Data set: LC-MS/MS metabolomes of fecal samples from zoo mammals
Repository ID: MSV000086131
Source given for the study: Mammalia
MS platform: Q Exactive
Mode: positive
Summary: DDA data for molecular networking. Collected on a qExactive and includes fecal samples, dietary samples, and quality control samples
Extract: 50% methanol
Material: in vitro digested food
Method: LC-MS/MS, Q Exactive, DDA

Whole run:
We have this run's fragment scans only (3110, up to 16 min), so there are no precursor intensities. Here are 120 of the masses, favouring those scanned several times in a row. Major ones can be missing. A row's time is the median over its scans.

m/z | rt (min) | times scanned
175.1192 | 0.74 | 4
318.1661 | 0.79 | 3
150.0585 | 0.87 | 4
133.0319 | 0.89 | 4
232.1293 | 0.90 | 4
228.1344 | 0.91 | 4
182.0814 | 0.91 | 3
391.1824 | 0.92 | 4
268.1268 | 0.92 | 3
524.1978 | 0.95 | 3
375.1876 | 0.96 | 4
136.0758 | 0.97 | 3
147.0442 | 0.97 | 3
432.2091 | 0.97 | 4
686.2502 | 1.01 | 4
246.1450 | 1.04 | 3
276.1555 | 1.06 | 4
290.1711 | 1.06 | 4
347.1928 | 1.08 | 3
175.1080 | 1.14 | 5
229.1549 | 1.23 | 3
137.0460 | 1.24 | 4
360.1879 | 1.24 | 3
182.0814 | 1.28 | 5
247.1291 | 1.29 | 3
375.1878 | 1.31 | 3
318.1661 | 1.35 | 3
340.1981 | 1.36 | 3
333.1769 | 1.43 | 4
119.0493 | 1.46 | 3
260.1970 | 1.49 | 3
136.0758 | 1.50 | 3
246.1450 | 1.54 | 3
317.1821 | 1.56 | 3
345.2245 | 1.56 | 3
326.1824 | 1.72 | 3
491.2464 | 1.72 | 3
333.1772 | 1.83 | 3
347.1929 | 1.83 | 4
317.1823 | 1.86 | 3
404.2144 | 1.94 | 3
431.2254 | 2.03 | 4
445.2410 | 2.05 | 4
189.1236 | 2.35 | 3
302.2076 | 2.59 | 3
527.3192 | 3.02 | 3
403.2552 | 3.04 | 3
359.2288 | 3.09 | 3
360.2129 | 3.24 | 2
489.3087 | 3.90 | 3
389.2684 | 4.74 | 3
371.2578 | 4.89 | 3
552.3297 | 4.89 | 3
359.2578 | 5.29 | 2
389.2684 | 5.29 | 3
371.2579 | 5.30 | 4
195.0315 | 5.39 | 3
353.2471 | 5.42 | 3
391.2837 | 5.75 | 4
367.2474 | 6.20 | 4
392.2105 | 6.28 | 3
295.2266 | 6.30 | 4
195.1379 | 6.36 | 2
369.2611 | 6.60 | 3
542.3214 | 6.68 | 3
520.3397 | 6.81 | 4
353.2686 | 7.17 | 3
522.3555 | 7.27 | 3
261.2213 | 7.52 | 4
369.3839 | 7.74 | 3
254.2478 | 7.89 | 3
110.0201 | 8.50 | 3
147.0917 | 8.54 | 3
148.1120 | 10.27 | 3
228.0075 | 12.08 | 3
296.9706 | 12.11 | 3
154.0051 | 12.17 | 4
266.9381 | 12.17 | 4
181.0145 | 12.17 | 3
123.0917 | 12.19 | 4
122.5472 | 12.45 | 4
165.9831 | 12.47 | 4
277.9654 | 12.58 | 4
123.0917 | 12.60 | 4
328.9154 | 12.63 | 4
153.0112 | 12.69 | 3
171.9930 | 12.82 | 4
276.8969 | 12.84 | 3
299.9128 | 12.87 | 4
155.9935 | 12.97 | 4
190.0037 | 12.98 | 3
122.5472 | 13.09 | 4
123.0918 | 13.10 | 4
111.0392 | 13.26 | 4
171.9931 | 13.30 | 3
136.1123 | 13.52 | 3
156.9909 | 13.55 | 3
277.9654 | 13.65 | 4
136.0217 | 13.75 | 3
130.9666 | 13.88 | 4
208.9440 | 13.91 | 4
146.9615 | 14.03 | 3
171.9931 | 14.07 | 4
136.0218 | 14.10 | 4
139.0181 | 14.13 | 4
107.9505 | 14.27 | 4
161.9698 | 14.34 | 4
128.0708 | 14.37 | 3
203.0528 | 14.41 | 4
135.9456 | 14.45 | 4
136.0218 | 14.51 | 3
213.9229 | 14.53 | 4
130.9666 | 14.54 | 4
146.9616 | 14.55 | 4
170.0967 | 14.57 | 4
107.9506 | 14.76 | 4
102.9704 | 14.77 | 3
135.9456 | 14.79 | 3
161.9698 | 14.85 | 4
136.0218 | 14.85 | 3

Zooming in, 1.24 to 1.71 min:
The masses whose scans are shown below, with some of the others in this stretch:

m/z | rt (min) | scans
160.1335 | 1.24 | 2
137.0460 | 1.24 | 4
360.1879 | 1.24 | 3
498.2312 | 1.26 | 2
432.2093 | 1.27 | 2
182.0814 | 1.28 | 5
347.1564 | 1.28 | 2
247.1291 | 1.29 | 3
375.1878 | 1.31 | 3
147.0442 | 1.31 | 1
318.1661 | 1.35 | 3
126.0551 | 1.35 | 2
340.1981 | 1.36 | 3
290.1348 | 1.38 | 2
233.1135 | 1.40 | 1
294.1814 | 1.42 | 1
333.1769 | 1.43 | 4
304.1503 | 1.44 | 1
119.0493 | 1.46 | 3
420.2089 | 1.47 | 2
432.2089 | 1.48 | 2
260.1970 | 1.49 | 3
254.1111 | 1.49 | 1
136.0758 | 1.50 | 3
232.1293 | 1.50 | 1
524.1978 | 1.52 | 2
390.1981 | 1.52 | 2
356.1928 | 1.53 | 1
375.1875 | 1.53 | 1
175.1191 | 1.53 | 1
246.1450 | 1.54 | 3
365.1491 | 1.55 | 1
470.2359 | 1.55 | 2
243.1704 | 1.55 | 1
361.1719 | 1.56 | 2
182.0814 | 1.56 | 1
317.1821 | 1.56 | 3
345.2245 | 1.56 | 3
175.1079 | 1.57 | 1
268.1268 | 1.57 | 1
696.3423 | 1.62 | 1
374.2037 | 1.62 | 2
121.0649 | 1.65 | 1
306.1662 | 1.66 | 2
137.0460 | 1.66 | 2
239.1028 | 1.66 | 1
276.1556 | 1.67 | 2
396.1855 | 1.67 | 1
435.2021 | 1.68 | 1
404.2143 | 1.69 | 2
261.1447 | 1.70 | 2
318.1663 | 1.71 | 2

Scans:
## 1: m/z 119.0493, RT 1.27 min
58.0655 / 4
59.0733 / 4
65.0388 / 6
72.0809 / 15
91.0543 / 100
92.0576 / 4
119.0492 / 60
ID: Composition C8H7O+; not identified further. Estimated probability 0.99.
Peaks:
- 119.0492 precursor
- 91.0543 C7H7+ (CO lost)
- 65.0388 C5H5+ (C3H2O lost)

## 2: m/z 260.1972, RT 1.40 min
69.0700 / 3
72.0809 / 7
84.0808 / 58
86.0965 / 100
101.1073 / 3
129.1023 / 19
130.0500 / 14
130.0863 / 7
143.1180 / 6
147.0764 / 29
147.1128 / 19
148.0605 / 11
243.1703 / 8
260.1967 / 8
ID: Likely formula C12H25N3O3 ([M+H]+, ion C12H26N3O3+). Estimated probability 0.98. Class: Carboxylic acids and derivatives.
Ranked candidates for C12H25N3O3 [M+H]+:
- isoleucyl-lysine, CCC(C)C(N)C(=O)NC(CCCCN)C(=O)O (17%)
- leucyllysine, CC(C)CC(N)C(=O)NC(CCCCN)C(=O)O (10%)
- H-Lys-Leu-OH, CC(C)CC(NC(=O)C(N)CCCCN)C(=O)O (4%)
- Lysyl-Isoleucine, CCC(C)C(NC(=O)C(N)CCCCN)C(=O)O (4%)
- not listed (65%)
Peaks:
- 260.1967 precursor
- 243.1703 C12H23N2O3+ (NH3 lost)
- 147.1128 C6H15N2O2+
- 147.0764 C5H11N2O3+
- 143.1180 C7H15N2O+
- 130.0863 C6H12NO2+
- 130.0500 C5H8NO3+
- 129.1023 C6H13N2O+
- 86.0965 C5H12N+
- 84.0808 C5H10N+
- 72.0809 C4H10N+

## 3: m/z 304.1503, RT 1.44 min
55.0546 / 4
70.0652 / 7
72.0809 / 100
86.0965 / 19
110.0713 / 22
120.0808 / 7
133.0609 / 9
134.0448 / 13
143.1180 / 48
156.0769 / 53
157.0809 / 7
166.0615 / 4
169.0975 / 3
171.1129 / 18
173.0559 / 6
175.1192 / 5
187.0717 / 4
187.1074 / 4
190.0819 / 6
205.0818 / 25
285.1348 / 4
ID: Likely formula C12H21N3O6 ([M+H]+, ion C12H22N3O6+). Estimated probability 1.00. Class: Polypeptides.
Ranked candidates for C12H21N3O6 [M+H]+:
- Val-Ala-Asp, CC(NC(=O)C(N)C(C)C)C(=O)NC(CC(=O)O)C(=O)O (35%)
- not listed (65%)
Peaks:
- 205.0818 C7H13N2O5+ (C5H9NO lost)
- 190.0819 C6H12N3O4+
- 187.1074 C8H15N2O3+
- 187.0717 C7H11N2O4+
- 173.0559 C6H9N2O4+
- 171.1129 C8H15N2O2+
- 156.0769 C6H10N3O2+
- 143.1180 C7H15N2O+
- 134.0448 C4H8NO4+
- 133.0609 C4H9N2O3+
- 120.0808 C8H10N+
- 110.0713 C5H8N3+
- 86.0965 C5H12N+
- 72.0809 C4H10N+
- 70.0652 C4H8N+

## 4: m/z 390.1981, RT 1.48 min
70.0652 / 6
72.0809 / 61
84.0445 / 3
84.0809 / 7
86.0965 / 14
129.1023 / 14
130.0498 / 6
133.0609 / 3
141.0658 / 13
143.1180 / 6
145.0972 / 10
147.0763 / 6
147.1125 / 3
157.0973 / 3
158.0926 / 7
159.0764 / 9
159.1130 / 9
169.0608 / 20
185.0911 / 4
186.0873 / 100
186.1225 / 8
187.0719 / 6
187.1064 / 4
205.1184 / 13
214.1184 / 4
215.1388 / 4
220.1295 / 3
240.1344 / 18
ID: Likely formula C15H27N5O7 ([M+H]+, ion C15H28N5O7+). Estimated probability 0.91.
Peaks:
- 240.1344 C11H18N3O3+
- 215.1388 C10H19N2O3+
- 214.1184 C9H16N3O3+
- 205.1184 C8H17N2O4+
- 187.0719 C7H11N2O4+
- 186.0873 C7H12N3O3+
- 169.0608 C7H9N2O3+
- 159.1130 C7H15N2O2+
- 159.0764 C6H11N2O3+
- 158.0926 C6H12N3O2+
- 147.0763 C5H11N2O3+
- 145.0972 C6H13N2O2+
- 143.1180 C7H15N2O+
- 141.0658 C6H9N2O2+
- 130.0498 C5H8NO3+
- 129.1023 C6H13N2O+
- 86.0965 C5H12N+
- 84.0809 C5H10N+
- 72.0809 C4H10N+
- 70.0652 C4H8N+

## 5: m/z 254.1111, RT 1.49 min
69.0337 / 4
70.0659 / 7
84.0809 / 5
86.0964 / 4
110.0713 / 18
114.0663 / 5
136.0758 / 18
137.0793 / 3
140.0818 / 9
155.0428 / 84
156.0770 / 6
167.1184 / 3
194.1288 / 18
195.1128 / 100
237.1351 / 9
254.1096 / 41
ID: Likely formula C9H17N3O4 ([M+Na]+, ion C9H17N3NaO4+). Estimated probability 0.88. Class: Carboxylic acids and derivatives. This scan alone may not settle the call.
Ranked candidates for C9H17N3O4 [M+Na]+:
- H-Val-Asn-OH, CC(C)C(N)C(=O)NC(CC(N)=O)C(=O)O (18%)
- not listed (82%)
Peaks:
- 254.1096 precursor
- 156.0770 C6H10N3O2+ (C3H7NaO2 lost)
- 155.0428 C4H8N2NaO3+ (C5H9NO lost)
- 140.0818 C6H10N3O+
- 136.0758 C8H10NO+
- 114.0663 C4H8N3O+
- 110.0713 C5H8N3+
- 84.0809 C5H10N+
- 70.0659 C4H8N+

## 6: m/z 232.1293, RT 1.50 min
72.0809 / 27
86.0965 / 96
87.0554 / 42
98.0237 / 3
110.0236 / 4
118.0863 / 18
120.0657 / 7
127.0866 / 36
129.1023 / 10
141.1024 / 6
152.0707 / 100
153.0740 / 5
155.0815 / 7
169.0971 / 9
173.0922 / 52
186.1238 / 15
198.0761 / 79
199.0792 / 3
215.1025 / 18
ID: Elutes with scan 5, and together they fit one molecule, C9H17N3O4, as [M+Na]+ there and [M+H]+ here. So this ion is probably C9H18N3O4+.
Ranked candidates for C9H17N3O4 [M+H]+:
- Asn-Val, CC(C)C(NC(=O)C(N)CC(N)=O)C(=O)O (32%)
- not listed (68%)
Peaks:
- 215.1025 C9H15N2O4+ (NH3 lost)
- 186.1238 C8H16N3O2+ (CH2O2 lost)
- 173.0922 C7H13N2O3+ (C2H5NO lost)
- 169.0971 C8H13N2O2+ (CH5NO2 lost)
- 155.0815 C7H11N2O2+ (C2H7NO2 lost)
- 152.0707 C8H10NO2+
- 141.1024 C7H13N2O+ (C2H5NO3 lost)
- 129.1023 C6H13N2O+
- 127.0866 C6H11N2O+
- 120.0657 C4H10NO3+
- 118.0863 C5H12NO2+
- 87.0554 C3H7N2O+
- 86.0965 C5H12N+
- 72.0809 C4H10N+

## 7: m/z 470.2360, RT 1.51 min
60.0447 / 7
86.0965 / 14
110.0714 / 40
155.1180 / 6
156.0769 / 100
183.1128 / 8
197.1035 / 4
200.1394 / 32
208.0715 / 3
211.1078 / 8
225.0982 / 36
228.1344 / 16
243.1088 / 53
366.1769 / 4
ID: Likely formula C19H31N7O7 ([M+H]+, ion C19H32N7O7+). Estimated probability 0.99. Class: Polypeptides.
Ranked candidates for C19H31N7O7 [M+H]+:
- CC(C)CC(NC(=O)C(N)CC(N)=O)C(=O)NC(CO)C(=O)NC(Cc1cnc[nH]1)C(=O)O (in silico) (10%)
- CCC(C)C(NC(=O)C(N)CC(N)=O)C(=O)NC(CO)C(=O)NC(Cc1cnc[nH]1)C(=O)O (in silico) (5%)
- not listed (85%)
Peaks:
- 366.1769 C16H24N5O5+
- 243.1088 C9H15N4O4+
- 228.1344 C10H18N3O3+
- 225.0982 C9H13N4O3+
- 211.1078 C10H15N2O3+
- 200.1394 C9H18N3O2+
- 197.1035 C8H13N4O2+
- 183.1128 C9H15N2O2+
- 156.0769 C6H10N3O2+
- 155.1180 C8H15N2O+
- 110.0714 C5H8N3+
- 86.0965 C5H12N+
- 60.0447 C2H6NO+

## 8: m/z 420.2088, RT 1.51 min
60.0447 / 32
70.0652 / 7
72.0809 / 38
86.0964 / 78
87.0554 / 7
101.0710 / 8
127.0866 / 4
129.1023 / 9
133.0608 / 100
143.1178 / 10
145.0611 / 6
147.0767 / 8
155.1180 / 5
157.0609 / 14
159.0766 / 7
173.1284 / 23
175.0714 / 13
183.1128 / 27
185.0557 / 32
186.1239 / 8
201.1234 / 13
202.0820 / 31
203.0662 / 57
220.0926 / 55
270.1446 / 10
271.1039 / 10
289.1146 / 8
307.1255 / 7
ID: Likely formula C16H29N5O8 ([M+H]+, ion C16H30N5O8+). Estimated probability 0.99. Class: Polypeptides.
Ranked candidates for C16H29N5O8 [M+H]+:
- CC(C)CC(N)C(=O)NC(CO)C(=O)NC(CO)C(=O)NC(CC(N)=O)C(=O)O (in silico) (15%)
- CCC(C)C(N)C(=O)NC(CO)C(=O)NC(CO)C(=O)NC(CC(N)=O)C(=O)O (in silico) (3%)
- not listed (82%)
Peaks:
- 307.1255 C10H19N4O7+
- 289.1146 C10H17N4O6+
- 271.1039 C10H15N4O5+
- 270.1446 C12H20N3O4+
- 220.0926 C7H14N3O5+
- 203.0662 C7H11N2O5+
- 202.0820 C7H12N3O4+
- 201.1234 C9H17N2O3+
- 186.1239 C8H16N3O2+
- 185.0557 C7H9N2O4+
- 183.1128 C9H15N2O2+
- 175.0714 C6H11N2O4+
- 173.1284 C8H17N2O2+
- 159.0766 C6H11N2O3+
- 157.0609 C6H9N2O3+
- 155.1180 C8H15N2O+
- 147.0767 C5H11N2O3+
- 145.0611 C5H9N2O3+
- 143.1178 C7H15N2O+
- 133.0608 C4H9N2O3+
- 129.1023 C6H13N2O+
- 127.0866 C6H11N2O+
- 101.0710 C4H9N2O+
- 87.0554 C3H7N2O+
- 86.0964 C5H12N+
- 72.0809 C4H10N+
- 70.0652 C4H8N+
- 60.0447 C2H6NO+

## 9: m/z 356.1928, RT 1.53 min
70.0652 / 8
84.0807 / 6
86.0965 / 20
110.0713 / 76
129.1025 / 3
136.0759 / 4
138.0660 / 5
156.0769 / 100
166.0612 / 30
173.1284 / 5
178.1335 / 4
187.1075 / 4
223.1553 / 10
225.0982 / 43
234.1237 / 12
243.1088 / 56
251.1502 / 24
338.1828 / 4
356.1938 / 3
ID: [M+H]+ of C15H25N5O5; a weak lead is CC(C)CC(N)C(=O)NC(Cc1cnc[nH]1)C(=O)NC(CO)C(=O)O or something close to it. Estimated probability 0.52. Class: Polypeptides.
Ranked candidates for C15H25N5O5 [M+H]+:
- CC(C)CC(N)C(=O)NC(Cc1cnc[nH]1)C(=O)NC(CO)C(=O)O (24%)
- not listed (76%)
Peaks:
- 356.1938 precursor
- 338.1828 C15H24N5O4+ (H2O lost)
- 251.1502 C12H19N4O2+
- 243.1088 C9H15N4O4+
- 234.1237 C12H16N3O2+
- 225.0982 C9H13N4O3+
- 223.1553 C11H19N4O+
- 173.1284 C8H17N2O2+
- 166.0612 C7H8N3O2+
- 156.0769 C6H10N3O2+
- 138.0660 C6H8N3O+
- 136.0759 C8H10NO+
- 110.0713 C5H8N3+
- 86.0965 C5H12N+
- 84.0807 C5H10N+
- 70.0652 C4H8N+

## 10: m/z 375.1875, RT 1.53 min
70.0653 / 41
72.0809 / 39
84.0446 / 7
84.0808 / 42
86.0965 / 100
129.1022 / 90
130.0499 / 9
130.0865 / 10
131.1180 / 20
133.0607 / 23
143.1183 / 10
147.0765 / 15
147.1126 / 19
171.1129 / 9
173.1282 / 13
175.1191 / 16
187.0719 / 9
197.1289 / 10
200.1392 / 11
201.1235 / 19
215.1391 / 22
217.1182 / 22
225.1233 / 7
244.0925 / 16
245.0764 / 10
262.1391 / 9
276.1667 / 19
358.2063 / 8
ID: Likely formula C15H26N4O7 ([M+H]+, ion C15H27N4O7+). Estimated probability 0.97. Class: Polypeptides.
Peaks:
- 262.1391 C10H20N3O5+
- 245.0764 C9H13N2O6+
- 244.0925 C9H14N3O5+
- 225.1233 C11H17N2O3+
- 217.1182 C9H17N2O4+
- 215.1391 C10H19N2O3+
- 201.1235 C9H17N2O3+
- 200.1392 C9H18N3O2+
- 197.1289 C10H17N2O2+
- 187.0719 C7H11N2O4+
- 175.1191 C6H15N4O2+
- 173.1282 C8H17N2O2+
- 171.1129 C8H15N2O2+
- 147.1126 C6H15N2O2+
- 147.0765 C5H11N2O3+
- 143.1183 C7H15N2O+
- 133.0607 C4H9N2O3+
- 131.1180 C6H15N2O+
- 130.0865 C6H12NO2+
- 130.0499 C5H8NO3+
- 129.1022 C6H13N2O+
- 86.0965 C5H12N+
- 84.0808 C5H10N+
- 84.0446 C4H6NO+
- 72.0809 C4H10N+
- 70.0653 C4H8N+

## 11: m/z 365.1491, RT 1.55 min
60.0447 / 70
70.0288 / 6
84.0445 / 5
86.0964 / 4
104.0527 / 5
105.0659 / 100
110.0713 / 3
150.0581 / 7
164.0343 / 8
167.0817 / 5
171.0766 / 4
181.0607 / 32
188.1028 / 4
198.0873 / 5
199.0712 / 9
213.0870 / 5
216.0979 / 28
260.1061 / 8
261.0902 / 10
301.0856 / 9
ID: [M+H]+ of C13H24N4O6S; a weak lead is Ser-Gln-Met, CSCCC(NC(=O)C(CCC(N)=O)NC(=O)C(N)CO)C(=O)O or something close to it. Estimated probability 0.69. Class: Polypeptides.
Peaks:
- 301.0856 C12H17N2O5S+
- 261.0902 C10H17N2O4S+
- 260.1061 C10H18N3O3S+
- 216.0979 C8H14N3O4+
- 213.0870 C9H13N2O4+
- 199.0712 C8H11N2O4+
- 198.0873 C8H12N3O3+
- 188.1028 C7H14N3O3+
- 181.0607 C8H9N2O3+
- 167.0817 C8H11N2O2+
- 164.0343 C8H6NO3+
- 150.0581 C5H12NO2S+
- 105.0659 C3H9N2O2+
- 104.0527 C4H10NS+
- 84.0445 C4H6NO+
- 70.0288 C3H4NO+
- 60.0447 C2H6NO+

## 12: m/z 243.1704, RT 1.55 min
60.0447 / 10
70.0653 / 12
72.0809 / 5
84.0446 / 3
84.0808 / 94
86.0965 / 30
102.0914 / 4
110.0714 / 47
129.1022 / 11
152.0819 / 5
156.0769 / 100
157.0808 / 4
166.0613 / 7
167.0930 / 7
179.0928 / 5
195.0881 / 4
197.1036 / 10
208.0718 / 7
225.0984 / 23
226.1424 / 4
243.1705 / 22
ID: Appears at about the same time as scan 2, and the two masses fit one molecule, C12H25N3O3, as [M+H]+ there and [M+H-NH3]+ here. The ion is then C12H23N2O3+.

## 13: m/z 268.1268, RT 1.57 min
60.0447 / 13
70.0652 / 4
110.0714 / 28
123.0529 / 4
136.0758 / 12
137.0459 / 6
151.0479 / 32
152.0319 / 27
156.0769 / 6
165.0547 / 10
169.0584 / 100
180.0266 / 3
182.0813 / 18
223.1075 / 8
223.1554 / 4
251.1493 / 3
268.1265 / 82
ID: Likely formula C10H19N3O4 ([M+Na]+, ion C10H19N3NaO4+). Estimated probability 0.95. Class: Carboxylic acids and derivatives.
Ranked candidates for C10H19N3O4 [M+Na]+:
- H-Val-Gln-OH, CC(C)C(N)C(=O)NC(CCC(N)=O)C(=O)O (15%)
- Glutaminyl-Valine, CC(C)C(NC(=O)C(N)CCC(N)=O)C(=O)O (6%)
- not listed (79%)
Peaks:
- 268.1265 precursor
- 182.0813 C9H12NO3+
- 169.0584 C5H10N2NaO3+ (C5H9NO lost)
- 165.0547 C9H9O3+
- 156.0769 C6H10N3O2+
- 152.0319 C5H7NNaO3+
- 151.0479 C5H8N2NaO2+
- 136.0758 C8H10NO+
- 110.0714 C5H8N3+
- 60.0447 C2H6NO+

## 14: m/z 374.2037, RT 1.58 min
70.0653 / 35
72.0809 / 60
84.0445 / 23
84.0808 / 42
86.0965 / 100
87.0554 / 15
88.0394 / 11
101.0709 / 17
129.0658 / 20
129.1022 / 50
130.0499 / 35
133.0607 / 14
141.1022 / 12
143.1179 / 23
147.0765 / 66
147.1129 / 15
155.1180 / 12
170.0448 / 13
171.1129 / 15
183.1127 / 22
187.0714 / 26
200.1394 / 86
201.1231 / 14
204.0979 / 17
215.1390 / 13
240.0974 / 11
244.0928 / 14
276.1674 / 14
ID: Likely formula C15H27N5O6 ([M+H]+, ion C15H28N5O6+). Estimated probability 0.97. Class: Polypeptides.
Peaks:
- 276.1674 C10H22N5O4+ (C5H6O2 lost)
- 244.0928 C9H14N3O5+
- 240.0974 C10H14N3O4+
- 215.1390 C10H19N2O3+
- 204.0979 C7H14N3O4+
- 201.1231 C9H17N2O3+
- 200.1394 C9H18N3O2+
- 187.0714 C7H11N2O4+
- 183.1127 C9H15N2O2+
- 171.1129 C8H15N2O2+
- 170.0448 C7H8NO4+
- 155.1180 C8H15N2O+
- 147.1129 C6H15N2O2+
- 147.0765 C5H11N2O3+
- 143.1179 C7H15N2O+
- 141.1022 C7H13N2O+
- 133.0607 C4H9N2O3+
- 130.0499 C5H8NO3+
- 129.1022 C6H13N2O+
- 129.0658 C5H9N2O2+
- 101.0709 C4H9N2O+
- 88.0394 C3H6NO2+
- 87.0554 C3H7N2O+
- 86.0965 C5H12N+
- 84.0808 C5H10N+
- 84.0445 C4H6NO+
- 72.0809 C4H10N+
- 70.0653 C4H8N+

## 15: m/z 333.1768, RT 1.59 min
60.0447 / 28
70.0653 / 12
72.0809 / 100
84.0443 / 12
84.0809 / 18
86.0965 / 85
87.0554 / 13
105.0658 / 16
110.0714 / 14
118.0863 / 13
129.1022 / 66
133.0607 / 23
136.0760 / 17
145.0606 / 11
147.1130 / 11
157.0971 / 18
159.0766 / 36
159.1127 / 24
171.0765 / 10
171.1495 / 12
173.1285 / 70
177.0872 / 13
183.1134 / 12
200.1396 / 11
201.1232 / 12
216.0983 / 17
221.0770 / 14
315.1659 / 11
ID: Likely formula C13H24N4O6 ([M+H]+, ion C13H25N4O6+). Estimated probability 0.93.
Peaks:
- 315.1659 C13H23N4O5+ (H2O lost)
- 221.0770 C7H13N2O6+
- 216.0983 C8H14N3O4+
- 201.1232 C9H17N2O3+
- 200.1396 C9H18N3O2+
- 183.1134 C9H15N2O2+
- 177.0872 C6H13N2O4+
- 173.1285 C8H17N2O2+
- 171.1495 C9H19N2O+
- 171.0765 C7H11N2O3+
- 159.1127 C7H15N2O2+
- 159.0766 C6H11N2O3+
- 157.0971 C7H13N2O2+
- 147.1130 C6H15N2O2+
- 145.0606 C5H9N2O3+
- 136.0760 C8H10NO+
- 133.0607 C4H9N2O3+
- 129.1022 C6H13N2O+
- 118.0863 C5H12NO2+
- 110.0714 C5H8N3+
- 105.0658 C3H9N2O2+
- 87.0554 C3H7N2O+
- 86.0965 C5H12N+
- 84.0809 C5H10N+
- 84.0443 C4H6NO+
- 72.0809 C4H10N+
- 70.0653 C4H8N+
- 60.0447 C2H6NO+

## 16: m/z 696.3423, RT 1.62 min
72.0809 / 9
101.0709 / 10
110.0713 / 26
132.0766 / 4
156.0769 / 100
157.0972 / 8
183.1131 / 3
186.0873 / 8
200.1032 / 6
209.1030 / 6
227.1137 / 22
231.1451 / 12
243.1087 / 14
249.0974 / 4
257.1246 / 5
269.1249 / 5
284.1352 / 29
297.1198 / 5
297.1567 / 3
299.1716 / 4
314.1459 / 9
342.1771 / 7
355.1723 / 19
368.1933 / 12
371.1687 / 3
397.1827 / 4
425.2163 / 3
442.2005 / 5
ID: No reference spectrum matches. Formula: undetermined. Fragments with one fitting formula: 157.0972 C7H13N2O2+, 156.0769 C6H10N3O2+, 110.0713 C5H8N3+, 101.0709 C4H9N2O+, 72.0809 C4H10N+. Possible markers: 110.0713 (histidine immonium).

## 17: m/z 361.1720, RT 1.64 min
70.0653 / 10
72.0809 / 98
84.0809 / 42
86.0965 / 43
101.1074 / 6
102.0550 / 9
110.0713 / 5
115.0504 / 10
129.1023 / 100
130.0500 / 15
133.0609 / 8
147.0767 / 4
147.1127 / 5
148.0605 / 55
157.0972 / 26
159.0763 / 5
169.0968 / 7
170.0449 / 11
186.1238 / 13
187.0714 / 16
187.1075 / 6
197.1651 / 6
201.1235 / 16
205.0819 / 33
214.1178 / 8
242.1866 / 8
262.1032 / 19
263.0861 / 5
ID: Likely formula C14H24N4O7 ([M+H]+, ion C14H25N4O7+). Estimated probability 0.96.
Peaks:
- 262.1032 C9H16N3O6+ (C5H9NO lost)
- 242.1866 C12H24N3O2+
- 214.1178 C9H16N3O3+
- 205.0819 C7H13N2O5+
- 201.1235 C9H17N2O3+
- 197.1651 C11H21N2O+
- 187.1075 C8H15N2O3+
- 187.0714 C7H11N2O4+
- 186.1238 C8H16N3O2+
- 170.0449 C7H8NO4+
- 169.0968 C8H13N2O2+
- 159.0763 C6H11N2O3+
- 157.0972 C7H13N2O2+
- 148.0605 C5H10NO4+
- 147.1127 C6H15N2O2+
- 147.0767 C5H11N2O3+
- 133.0609 C4H9N2O3+
- 130.0500 C5H8NO3+
- 129.1023 C6H13N2O+
- 115.0504 C4H7N2O2+
- 110.0713 C5H8N3+
- 102.0550 C4H8NO2+
- 101.1074 C5H13N2+
- 86.0965 C5H12N+
- 84.0809 C5H10N+
- 72.0809 C4H10N+
- 70.0653 C4H8N+

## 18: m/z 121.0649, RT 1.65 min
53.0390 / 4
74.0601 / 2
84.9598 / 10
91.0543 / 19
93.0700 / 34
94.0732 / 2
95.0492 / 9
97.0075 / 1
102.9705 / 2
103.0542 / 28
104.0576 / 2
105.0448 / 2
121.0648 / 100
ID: Composition C8H9O+; not identified further. Estimated probability 1.00.
Peaks:
- 121.0648 precursor
- 103.0542 C8H7+ (H2O lost)
- 95.0492 C6H7O+ (C2H2 lost)
- 93.0700 C7H9+ (CO lost)
- 91.0543 C7H7+ (CH2O lost)
- 53.0390 C4H5+ (C4H4O lost)

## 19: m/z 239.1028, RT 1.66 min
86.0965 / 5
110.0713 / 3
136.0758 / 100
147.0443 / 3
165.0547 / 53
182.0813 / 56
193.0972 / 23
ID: Neutral formula C11H14N2O4 ([M+H]+); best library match Gly-Tyr, SMILES NCC(O)=NC(Cc1ccc(O)cc1)C(=O)O. Compound class: Organic acids and derivatives / Carboxylic acids and derivatives.
Peaks:
- 193.0972 C10H13N2O2+ (CH2O2 lost)
- 182.0813 C9H12NO3+ (C2H3NO lost)
- 165.0547 C9H9O3+ (C2H6N2O lost)
- 147.0443 C9H7O2+ (C2H8N2O2 lost)
- 136.0758 C8H10NO+ tyrosine immonium

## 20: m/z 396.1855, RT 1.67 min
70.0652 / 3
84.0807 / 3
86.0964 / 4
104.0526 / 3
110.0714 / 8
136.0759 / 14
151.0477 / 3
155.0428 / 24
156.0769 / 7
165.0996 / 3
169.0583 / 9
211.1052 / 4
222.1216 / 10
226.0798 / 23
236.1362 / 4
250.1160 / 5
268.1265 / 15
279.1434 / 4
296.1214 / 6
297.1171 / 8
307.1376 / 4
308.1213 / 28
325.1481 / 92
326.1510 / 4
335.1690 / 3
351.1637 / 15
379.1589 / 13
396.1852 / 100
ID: Elutes with scan 14, and the two masses fit one molecule, C15H27N5O6, as [M+H]+ there and [M+Na]+ here. The ion is then C15H27N5NaO6+.
Peaks:
- 396.1852 precursor
- 379.1589 C15H24N4NaO6+ (NH3 lost)
- 351.1637 C14H24N4NaO5+ (CH3NO lost)
- 325.1481 C12H22N4NaO5+ (C3H5NO lost)
- 308.1213 C12H19N3NaO5+ (C3H8N2O lost)
- 307.1376 C12H20N4NaO4+ (C3H7NO2 lost)
- 297.1171 C10H18N4NaO5+ (C5H9NO lost)
- 296.1214 C11H19N3NaO5+
- 279.1434 C11H20N4NaO3+
- 268.1265 C10H19N3NaO4+
- 250.1160 C10H17N3NaO3+
- 226.0798 C7H13N3NaO4+
- 222.1216 C9H17N3NaO2+
- 211.1052 C8H16N2NaO3+
- 169.0583 C5H10N2NaO3+
- 156.0769 C6H10N3O2+
- 155.0428 C4H8N2NaO3+
- 136.0759 C8H10NO+
- 110.0714 C5H8N3+
- 86.0964 C5H12N+

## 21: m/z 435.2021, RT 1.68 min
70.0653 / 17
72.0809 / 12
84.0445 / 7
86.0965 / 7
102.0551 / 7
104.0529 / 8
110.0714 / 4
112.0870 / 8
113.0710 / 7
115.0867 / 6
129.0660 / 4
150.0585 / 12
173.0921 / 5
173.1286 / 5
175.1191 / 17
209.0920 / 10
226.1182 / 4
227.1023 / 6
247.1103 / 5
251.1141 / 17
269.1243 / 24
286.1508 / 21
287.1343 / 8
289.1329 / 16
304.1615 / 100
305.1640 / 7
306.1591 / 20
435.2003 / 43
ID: [M+H]+ of C16H30N6O6S; a weak lead is Glu-Arg-Met, CSCCC(NC(=O)C(CCCN=C(N)N)NC(=O)C(N)CCC(=O)O)C(=O)O or something close to it. Estimated probability 0.55. Class: Polypeptides.
Peaks:
- 435.2003 precursor
- 306.1591 C11H24N5O3S+
- 304.1615 C11H22N5O5+
- 289.1329 C11H21N4O3S+
- 287.1343 C11H19N4O5+
- 286.1508 C11H20N5O4+
- 269.1243 C11H17N4O4+
- 251.1141 C11H15N4O3+
- 247.1103 C10H19N2O3S+
- 227.1023 C10H15N2O4+
- 209.0920 C10H13N2O3+
- 175.1191 C6H15N4O2+
- 173.1286 C8H17N2O2+
- 173.0921 C7H13N2O3+
- 150.0585 C5H12NO2S+
- 115.0867 C5H11N2O+
- 113.0710 C5H9N2O+
- 112.0870 C5H10N3+
- 110.0714 C5H8N3+
- 104.0529 C4H10NS+
- 102.0551 C4H8NO2+
- 86.0965 C5H12N+
- 84.0445 C4H6NO+
- 72.0809 C4H10N+
- 70.0653 C4H8N+

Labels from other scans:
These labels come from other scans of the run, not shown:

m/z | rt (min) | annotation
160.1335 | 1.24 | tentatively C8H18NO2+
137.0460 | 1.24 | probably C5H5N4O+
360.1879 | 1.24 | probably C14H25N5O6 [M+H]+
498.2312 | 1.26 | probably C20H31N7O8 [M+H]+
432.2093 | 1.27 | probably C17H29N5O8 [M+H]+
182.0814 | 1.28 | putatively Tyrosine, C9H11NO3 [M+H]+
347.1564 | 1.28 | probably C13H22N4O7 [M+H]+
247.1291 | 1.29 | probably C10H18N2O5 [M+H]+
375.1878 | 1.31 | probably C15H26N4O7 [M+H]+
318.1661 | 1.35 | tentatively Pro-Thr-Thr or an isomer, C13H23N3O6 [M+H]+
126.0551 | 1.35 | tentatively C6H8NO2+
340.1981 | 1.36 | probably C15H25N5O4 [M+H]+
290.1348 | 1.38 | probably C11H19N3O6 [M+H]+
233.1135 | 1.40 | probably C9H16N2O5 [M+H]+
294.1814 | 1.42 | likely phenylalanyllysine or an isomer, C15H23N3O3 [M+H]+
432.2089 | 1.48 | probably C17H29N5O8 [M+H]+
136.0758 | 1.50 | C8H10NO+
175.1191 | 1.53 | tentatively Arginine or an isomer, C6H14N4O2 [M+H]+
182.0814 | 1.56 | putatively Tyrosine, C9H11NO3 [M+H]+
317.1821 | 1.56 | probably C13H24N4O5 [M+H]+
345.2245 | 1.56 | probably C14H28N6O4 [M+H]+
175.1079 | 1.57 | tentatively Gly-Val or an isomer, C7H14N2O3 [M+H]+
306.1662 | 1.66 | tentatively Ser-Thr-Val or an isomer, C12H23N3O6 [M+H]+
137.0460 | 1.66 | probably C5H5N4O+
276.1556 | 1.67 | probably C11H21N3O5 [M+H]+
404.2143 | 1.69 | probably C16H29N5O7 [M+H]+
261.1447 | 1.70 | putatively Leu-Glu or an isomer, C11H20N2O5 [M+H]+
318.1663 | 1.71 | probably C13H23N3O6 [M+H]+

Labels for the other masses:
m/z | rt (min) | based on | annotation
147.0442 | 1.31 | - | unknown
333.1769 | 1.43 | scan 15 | probably C13H24N4O6 [M+H]+
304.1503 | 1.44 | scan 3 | probably C12H21N3O6 [M+H]+
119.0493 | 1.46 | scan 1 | C8H7O+
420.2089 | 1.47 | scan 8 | probably C16H29N5O8 [M+H]+
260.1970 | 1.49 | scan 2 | probably C12H25N3O3 [M+H]+
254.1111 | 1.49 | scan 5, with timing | probably [M+Na]+ of the molecule that gives 232.1293 (C9H17N3O4)
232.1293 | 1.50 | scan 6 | probably C9H17N3O4 [M+H]+
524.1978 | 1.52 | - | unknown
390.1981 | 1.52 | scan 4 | probably C15H27N5O7 [M+H]+
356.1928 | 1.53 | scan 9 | tentatively CC(C)CC(N)C(=O)NC(Cc1cnc[nH]1)C(=O)NC(CO)C(=O)O or an isomer, C15H25N5O5 [M+H]+
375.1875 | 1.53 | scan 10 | probably C15H26N4O7 [M+H]+
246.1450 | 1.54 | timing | probably [M+H]+ of the molecule that gives 268.1268 (C10H19N3O4)
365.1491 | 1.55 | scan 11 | tentatively Ser-Gln-Met or an isomer, C13H24N4O6S [M+H]+
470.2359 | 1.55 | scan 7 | probably C19H31N7O7 [M+H]+
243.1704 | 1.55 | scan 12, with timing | probably [M+H-NH3]+ of the molecule that gives 260.1970 (C12H25N3O3)
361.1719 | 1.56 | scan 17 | probably C14H24N4O7 [M+H]+
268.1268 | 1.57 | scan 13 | probably C10H19N3O4 [M+Na]+
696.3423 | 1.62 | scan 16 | unknown
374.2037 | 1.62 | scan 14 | probably C15H27N5O6 [M+H]+
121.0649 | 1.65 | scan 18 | C8H9O+
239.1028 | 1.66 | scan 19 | putatively Gly-Tyr, C11H14N2O4 [M+H]+
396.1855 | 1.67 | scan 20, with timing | probably [M+Na]+ of the molecule that gives 374.2037 (C15H27N5O6)
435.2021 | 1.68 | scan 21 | tentatively Glu-Arg-Met or an isomer, C16H30N6O6S [M+H]+

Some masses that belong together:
- At 1.49 min, 2 masses probably come from one molecule, C12H25N3O3: 260.1970 [M+H]+ and 243.1704 [M+H-NH3]+.
- At 1.50 min, 2 masses probably come from one molecule, C9H17N3O4: 232.1293 [M+H]+ and 254.1111 [M+Na]+.
- At 1.57 min, 2 masses probably come from one molecule, C10H19N3O4: 268.1268 [M+Na]+ and 246.1450 [M+H]+.
- At 1.62 min, 2 masses probably come from one molecule, C15H27N5O6: 374.2037 [M+H]+ and 396.1855 [M+Na]+.